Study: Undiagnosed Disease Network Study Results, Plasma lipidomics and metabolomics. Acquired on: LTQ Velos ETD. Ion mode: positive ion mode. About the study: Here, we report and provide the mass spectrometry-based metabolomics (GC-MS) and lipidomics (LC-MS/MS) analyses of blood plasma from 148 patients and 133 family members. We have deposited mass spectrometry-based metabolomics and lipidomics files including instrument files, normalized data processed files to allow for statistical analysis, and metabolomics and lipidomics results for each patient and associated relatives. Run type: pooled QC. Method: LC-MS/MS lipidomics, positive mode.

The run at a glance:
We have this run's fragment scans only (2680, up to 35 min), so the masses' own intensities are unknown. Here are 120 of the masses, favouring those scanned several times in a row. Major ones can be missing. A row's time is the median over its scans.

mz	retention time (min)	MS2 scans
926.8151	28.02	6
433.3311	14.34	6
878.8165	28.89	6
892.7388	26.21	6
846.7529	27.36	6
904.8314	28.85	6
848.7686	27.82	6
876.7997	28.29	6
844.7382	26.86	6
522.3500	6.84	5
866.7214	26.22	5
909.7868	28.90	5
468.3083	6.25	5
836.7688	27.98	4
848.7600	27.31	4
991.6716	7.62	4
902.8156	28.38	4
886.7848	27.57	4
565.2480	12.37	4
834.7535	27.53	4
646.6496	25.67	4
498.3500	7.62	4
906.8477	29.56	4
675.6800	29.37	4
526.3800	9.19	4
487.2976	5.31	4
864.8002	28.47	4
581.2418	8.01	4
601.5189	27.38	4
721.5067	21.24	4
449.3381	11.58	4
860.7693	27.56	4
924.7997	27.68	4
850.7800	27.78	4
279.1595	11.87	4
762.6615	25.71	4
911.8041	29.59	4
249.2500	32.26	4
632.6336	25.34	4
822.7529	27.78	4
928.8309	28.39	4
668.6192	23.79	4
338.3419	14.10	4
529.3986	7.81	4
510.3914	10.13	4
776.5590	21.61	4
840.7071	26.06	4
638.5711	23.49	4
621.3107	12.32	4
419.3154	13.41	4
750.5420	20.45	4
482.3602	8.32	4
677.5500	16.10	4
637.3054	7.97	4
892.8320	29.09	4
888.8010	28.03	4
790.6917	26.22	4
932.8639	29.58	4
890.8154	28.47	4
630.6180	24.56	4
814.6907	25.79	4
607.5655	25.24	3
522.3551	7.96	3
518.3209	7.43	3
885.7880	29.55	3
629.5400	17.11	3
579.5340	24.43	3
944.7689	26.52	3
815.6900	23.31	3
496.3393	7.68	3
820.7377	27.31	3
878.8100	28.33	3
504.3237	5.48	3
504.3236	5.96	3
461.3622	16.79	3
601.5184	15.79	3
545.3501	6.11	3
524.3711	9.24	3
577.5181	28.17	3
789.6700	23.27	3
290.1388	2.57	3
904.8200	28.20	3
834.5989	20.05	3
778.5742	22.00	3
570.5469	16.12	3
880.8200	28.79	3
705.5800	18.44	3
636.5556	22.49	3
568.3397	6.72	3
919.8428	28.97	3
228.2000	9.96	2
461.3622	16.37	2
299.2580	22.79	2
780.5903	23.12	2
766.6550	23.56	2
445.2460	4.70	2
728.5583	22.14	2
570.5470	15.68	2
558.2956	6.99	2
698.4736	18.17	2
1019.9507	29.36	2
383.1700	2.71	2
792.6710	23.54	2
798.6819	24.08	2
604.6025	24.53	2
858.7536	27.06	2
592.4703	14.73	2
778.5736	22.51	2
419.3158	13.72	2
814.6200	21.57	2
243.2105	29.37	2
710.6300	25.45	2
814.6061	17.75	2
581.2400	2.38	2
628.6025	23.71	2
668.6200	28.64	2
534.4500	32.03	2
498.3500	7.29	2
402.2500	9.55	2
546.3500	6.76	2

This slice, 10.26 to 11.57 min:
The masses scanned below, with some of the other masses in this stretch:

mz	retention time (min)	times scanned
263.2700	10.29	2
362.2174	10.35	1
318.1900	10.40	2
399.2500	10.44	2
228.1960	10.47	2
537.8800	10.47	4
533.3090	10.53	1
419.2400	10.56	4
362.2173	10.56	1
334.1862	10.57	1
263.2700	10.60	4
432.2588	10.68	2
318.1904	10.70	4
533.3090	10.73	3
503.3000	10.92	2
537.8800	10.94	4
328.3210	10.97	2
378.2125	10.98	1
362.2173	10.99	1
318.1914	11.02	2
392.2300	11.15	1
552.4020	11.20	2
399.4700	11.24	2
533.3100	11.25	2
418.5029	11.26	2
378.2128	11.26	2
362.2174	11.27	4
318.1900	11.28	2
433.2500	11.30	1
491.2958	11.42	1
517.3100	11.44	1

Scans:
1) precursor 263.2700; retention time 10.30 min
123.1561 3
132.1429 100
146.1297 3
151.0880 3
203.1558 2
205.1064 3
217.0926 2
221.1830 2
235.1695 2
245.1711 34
Tentative composition C14H35N2O2+. This scan alone may not settle the call. Much of the strong signal is not assigned to this ion.

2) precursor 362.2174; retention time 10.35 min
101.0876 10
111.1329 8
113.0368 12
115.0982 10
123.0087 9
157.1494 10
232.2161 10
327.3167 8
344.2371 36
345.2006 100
Ion formula C17H32NO7+; adduct and structure open. This scan alone may not settle the call.

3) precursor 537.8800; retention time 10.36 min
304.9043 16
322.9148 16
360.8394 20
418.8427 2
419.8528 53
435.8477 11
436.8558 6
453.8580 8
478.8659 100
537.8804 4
Reads as inorganic or metal-containing ion. (p = 0.80)

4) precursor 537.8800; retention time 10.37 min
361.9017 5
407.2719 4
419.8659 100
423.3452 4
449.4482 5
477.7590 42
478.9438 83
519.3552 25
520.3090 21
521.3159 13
Reads as inorganic or metal-containing ion. This scan alone may not settle the call. (p = 0.77)

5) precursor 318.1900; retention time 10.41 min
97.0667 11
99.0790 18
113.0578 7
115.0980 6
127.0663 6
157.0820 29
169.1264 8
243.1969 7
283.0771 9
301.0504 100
Ion formula C15H28NO6+; adduct and structure open. This scan alone may not settle the call. Much of the strong signal is not assigned to this ion.

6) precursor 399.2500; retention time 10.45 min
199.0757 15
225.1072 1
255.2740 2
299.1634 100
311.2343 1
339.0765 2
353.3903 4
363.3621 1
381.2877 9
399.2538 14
Ion formula C18H40O7P+; adduct and structure open. This scan alone may not settle the call.

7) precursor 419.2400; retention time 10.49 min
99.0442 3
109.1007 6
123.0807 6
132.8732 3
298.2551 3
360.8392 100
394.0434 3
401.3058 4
Fragments with one fitting formula: 123.0807 C8H11O+, 109.1007 C8H13+.

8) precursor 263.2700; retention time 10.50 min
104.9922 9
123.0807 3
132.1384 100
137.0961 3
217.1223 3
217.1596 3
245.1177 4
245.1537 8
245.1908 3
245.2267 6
Tentative composition C14H35N2O2+. (p = 0.74).
Peak formulas, by exact mass:
132.1384 = C7H18NO+ loss of C7H17NO

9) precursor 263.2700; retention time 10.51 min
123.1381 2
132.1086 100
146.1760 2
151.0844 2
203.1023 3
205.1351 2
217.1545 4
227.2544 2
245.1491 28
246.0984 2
Tentative composition C14H35N2O2+. This scan alone may not settle the call. Much of the strong signal is not assigned to this ion.

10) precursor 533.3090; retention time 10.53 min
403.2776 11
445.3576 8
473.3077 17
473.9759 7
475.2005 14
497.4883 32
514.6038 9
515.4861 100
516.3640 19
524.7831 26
Tentative composition C30H45O8+. This scan alone may not settle the call.

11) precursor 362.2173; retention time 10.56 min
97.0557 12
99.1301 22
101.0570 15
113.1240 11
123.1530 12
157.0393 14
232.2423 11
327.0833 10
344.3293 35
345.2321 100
Ion formula C17H32NO7+; adduct and structure open. This scan alone may not settle the call.

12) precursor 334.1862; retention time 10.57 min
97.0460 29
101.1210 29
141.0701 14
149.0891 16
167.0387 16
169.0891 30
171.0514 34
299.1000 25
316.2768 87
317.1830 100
Unassigned.

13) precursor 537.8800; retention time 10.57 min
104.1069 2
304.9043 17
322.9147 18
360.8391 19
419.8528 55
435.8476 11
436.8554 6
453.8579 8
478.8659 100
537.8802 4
Reads as inorganic or metal-containing ion. (p = 0.80)

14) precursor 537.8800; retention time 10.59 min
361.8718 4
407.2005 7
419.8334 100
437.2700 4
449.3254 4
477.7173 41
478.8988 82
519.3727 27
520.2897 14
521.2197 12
Reads as inorganic or metal-containing ion. This scan alone may not settle the call. (p = 0.78)

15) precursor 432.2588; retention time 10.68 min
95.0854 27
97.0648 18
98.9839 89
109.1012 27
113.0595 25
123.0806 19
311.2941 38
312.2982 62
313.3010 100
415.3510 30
Fragments with one fitting formula: 123.0806 C8H11O+, 113.0595 C6H9O2+, 109.1012 C8H13+, 97.0648 C6H9O+, 95.0854 C7H11+.

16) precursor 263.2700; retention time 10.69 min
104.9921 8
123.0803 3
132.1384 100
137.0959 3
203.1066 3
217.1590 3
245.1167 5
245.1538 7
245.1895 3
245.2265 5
Tentative composition C14H35N2O2+. (p = 0.74).
Peak formulas, by exact mass:
132.1384 = C7H18NO+ loss of C7H17NO

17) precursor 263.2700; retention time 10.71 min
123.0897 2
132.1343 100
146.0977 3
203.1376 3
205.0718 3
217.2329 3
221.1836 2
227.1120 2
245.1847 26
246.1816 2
Tentative composition C14H35N2O2+. This scan alone may not settle the call. Much of the strong signal is not assigned to this ion.

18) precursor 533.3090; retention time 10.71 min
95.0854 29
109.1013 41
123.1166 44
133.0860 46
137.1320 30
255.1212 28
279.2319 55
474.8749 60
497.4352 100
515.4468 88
Tentative composition C30H45O8+. This scan alone may not settle the call.

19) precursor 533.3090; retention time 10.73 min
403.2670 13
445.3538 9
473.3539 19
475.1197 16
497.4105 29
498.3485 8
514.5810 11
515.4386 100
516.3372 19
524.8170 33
Tentative composition C30H45O8+. This scan alone may not settle the call.

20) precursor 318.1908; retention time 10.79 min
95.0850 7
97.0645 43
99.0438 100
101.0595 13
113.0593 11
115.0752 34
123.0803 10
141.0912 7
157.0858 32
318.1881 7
Likely formula C15H24O6 ([M+NH4]+, ion C15H28NO6+). (p = 0.87).
Structure candidates for C15H24O6 [M+NH4]+, most likely first:
0.11 CC=COC1C(C2COC(C)(C)O2)OC2OC(C)(C)OC21
0.89 something else
Peak formulas, by exact mass:
95.0850 = C7H11+
97.0645 = C6H9O+
99.0438 = C5H7O2+
101.0595 = C5H9O2+
113.0593 = C6H9O2+
115.0752 = C6H11O2+
123.0803 = C8H11O+ loss of C7H17NO5
141.0912 = C8H13O2+ loss of C7H15NO4
157.0858 = C8H13O3+ loss of C7H15NO3
318.1881 = C15H28NO6+ precursor

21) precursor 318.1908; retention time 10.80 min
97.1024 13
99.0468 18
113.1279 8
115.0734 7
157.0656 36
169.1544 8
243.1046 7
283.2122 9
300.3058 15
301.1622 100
Ion formula C15H28NO6+; adduct and structure open. This scan alone may not settle the call.

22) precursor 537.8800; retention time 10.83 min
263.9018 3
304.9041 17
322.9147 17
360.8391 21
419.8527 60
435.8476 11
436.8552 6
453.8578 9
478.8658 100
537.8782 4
Reads as inorganic or metal-containing ion. (p = 0.80)

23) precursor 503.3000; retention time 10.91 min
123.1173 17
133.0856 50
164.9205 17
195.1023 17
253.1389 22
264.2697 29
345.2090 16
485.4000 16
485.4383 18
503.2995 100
Ion formula C29H43O7+; adduct and structure open. This scan alone may not settle the call.

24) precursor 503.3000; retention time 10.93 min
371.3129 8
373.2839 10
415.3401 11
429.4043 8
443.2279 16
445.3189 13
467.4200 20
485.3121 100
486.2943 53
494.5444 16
Ion formula C29H43O7+; adduct and structure open. This scan alone may not settle the call.

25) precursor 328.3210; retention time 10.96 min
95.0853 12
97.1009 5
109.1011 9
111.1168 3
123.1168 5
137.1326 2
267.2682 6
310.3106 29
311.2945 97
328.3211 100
Likely NAE 18:0, CCCCCCCCCCCCCCCCCC(=O)NCCO or a close isomer (C20H41NO2, [M+H]+). (p = 0.70). Class: Organonitrogen compounds.
Peak formulas, by exact mass:
95.0853 = C7H11+
97.1009 = C7H13+
109.1011 = C8H13+
123.1168 = C9H15+
267.2682 = C18H35O+ loss of C2H7NO
310.3106 = C20H40NO+ loss of H2O
311.2945 = C20H39O2+ loss of NH3
328.3211 = C20H42NO2+ precursor

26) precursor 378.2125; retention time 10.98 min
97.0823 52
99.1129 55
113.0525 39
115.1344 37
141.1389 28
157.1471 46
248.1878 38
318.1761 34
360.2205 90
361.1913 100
Fragments with one fitting formula: 141.1389 C8H17N2+.

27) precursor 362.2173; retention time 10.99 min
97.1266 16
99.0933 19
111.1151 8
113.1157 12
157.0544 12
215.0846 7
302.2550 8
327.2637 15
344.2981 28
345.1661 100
Ion formula C17H32NO7+; adduct and structure open. This scan alone may not settle the call.

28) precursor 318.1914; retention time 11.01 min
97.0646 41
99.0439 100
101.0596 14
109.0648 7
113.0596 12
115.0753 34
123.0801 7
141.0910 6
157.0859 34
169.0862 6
Likely formula C15H24O6 ([M+NH4]+, ion C15H28NO6+). (p = 0.88).
Structure candidates for C15H24O6 [M+NH4]+, most likely first:
0.11 CC=COC1C(C2COC(C)(C)O2)OC2OC(C)(C)OC21
0.89 something else
Peak formulas, by exact mass:
97.0646 = C6H9O+
99.0439 = C5H7O2+
101.0596 = C5H9O2+
109.0648 = C7H9O+
113.0596 = C6H9O2+
115.0753 = C6H11O2+
123.0801 = C8H11O+ loss of C7H17NO5
141.0910 = C8H13O2+ loss of C7H15NO4
157.0859 = C8H13O3+ loss of C7H15NO3
169.0862 = C9H13O3+ loss of C6H15NO3

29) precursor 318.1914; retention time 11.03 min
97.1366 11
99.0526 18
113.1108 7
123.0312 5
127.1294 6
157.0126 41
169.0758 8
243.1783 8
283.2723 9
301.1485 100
Ion formula C15H28NO6+; adduct and structure open. This scan alone may not settle the call. Much of the strong signal is not assigned to this ion.

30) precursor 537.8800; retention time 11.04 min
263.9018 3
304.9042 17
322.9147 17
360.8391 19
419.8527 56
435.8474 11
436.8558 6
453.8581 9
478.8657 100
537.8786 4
Reads as inorganic or metal-containing ion. (p = 0.80)

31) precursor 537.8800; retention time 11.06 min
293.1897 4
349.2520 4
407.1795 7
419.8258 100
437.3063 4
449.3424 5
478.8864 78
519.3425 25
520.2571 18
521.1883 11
Reads as inorganic or metal-containing ion. This scan alone may not settle the call. (p = 0.78)

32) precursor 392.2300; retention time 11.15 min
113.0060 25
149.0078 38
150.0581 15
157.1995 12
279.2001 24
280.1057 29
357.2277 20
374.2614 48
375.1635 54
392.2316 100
No confident match or formula.

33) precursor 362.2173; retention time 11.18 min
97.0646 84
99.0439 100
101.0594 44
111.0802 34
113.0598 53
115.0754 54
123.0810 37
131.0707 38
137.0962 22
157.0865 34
Likely formula C17H28O7 ([M+NH4]+, ion C17H32NO7+). This scan alone may not settle the call. (p = 0.75).
Peak formulas, by exact mass:
97.0646 = C6H9O+
99.0439 = C5H7O2+
101.0594 = C5H9O2+
111.0802 = C7H11O+
113.0598 = C6H9O2+
115.0754 = C6H11O2+
123.0810 = C8H11O+
131.0707 = C6H11O3+
137.0962 = C9H13O+
157.0865 = C8H13O3+

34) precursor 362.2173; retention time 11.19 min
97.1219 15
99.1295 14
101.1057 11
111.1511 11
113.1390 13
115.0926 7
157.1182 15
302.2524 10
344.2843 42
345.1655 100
Ion formula C17H32NO7+; adduct and structure open. This scan alone may not settle the call.

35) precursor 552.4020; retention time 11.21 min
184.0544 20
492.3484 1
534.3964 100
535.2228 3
Tentative composition C28H59NO7P+. This scan alone may not settle the call.

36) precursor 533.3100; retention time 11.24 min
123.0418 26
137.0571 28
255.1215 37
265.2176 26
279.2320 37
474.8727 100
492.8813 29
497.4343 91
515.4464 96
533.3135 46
Unknown.

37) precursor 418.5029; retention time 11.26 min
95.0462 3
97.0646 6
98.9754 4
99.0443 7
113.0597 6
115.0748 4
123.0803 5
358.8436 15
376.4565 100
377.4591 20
Mass differences fit C3H6 to 376.4565. Fragments with one fitting formula: 113.0597 C6H9O2+, 99.0443 C5H7O2+, 97.0646 C6H9O+.

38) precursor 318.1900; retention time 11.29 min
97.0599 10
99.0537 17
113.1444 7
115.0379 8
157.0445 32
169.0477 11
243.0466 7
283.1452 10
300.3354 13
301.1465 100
Ion formula C15H28NO6+; adduct and structure open. This scan alone may not settle the call. Much of the strong signal is not assigned to this ion.

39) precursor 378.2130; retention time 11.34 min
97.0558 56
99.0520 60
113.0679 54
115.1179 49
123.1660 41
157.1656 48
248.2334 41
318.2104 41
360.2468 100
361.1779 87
No annotation.

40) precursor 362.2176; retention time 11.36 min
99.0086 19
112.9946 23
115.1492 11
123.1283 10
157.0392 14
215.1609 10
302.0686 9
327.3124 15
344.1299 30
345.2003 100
Tentative composition C17H32NO7+. This scan alone may not settle the call.

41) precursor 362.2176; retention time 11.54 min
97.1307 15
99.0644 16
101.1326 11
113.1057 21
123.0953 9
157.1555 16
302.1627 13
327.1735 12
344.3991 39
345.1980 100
Tentative composition C17H32NO7+. This scan alone may not settle the call.

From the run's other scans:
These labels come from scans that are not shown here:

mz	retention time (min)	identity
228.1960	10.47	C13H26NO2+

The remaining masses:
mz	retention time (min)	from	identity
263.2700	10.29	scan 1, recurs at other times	tentatively C14H35N2O2+ (the spectrum may be mixed) (perhaps background, or a peak's tail)
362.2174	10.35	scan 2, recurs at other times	probably C17H32NO7+ (perhaps background, or a peak's tail)
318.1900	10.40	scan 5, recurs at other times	probably C15H28NO6+ (the spectrum may be mixed) (perhaps background, or a peak's tail)
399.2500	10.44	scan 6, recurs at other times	probably C18H40O7P+ (perhaps background, or a peak's tail)
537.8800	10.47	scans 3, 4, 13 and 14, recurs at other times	probably an inorganic or metal-containing ion (perhaps background, or a peak's tail)
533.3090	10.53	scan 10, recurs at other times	tentatively C30H45O8+ (perhaps background, or a peak's tail)
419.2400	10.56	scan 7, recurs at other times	unknown (perhaps background, or a peak's tail)
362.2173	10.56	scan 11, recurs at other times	probably C17H32NO7+ (perhaps background, or a peak's tail)
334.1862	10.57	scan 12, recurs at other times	unknown (perhaps background, or a peak's tail)
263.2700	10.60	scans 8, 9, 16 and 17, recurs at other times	tentatively C14H35N2O2+ (perhaps background, or a peak's tail)
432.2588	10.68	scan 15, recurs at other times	unknown (perhaps background, or a peak's tail)
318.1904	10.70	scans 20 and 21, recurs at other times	probably C15H24O6 [M+NH4]+ (perhaps background, or a peak's tail)
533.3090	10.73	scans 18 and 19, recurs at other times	tentatively C30H45O8+ (perhaps background, or a peak's tail)
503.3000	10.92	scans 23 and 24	probably C29H43O7+
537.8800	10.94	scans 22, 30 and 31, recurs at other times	probably an inorganic or metal-containing ion (perhaps background, or a peak's tail)
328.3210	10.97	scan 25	likely NAE 18:0 or an isomer, C20H41NO2 [M+H]+
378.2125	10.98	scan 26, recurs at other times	unknown (perhaps background, or a peak's tail)
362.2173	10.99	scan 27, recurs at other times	probably C17H32NO7+ (perhaps background, or a peak's tail)
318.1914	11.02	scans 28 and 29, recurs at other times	probably C15H24O6 [M+NH4]+ (perhaps background, or a peak's tail)
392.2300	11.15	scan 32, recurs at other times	unknown (perhaps background, or a peak's tail)
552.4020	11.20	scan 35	tentatively C28H59NO7P+
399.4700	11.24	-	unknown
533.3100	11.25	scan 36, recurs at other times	unknown (perhaps background, or a peak's tail)
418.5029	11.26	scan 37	unknown
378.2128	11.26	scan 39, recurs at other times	unknown (perhaps background, or a peak's tail)
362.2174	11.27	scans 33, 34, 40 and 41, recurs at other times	probably C17H28O7 [M+NH4]+ (perhaps background, or a peak's tail)
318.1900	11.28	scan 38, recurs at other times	probably C15H28NO6+ (the spectrum may be mixed) (perhaps background, or a peak's tail)
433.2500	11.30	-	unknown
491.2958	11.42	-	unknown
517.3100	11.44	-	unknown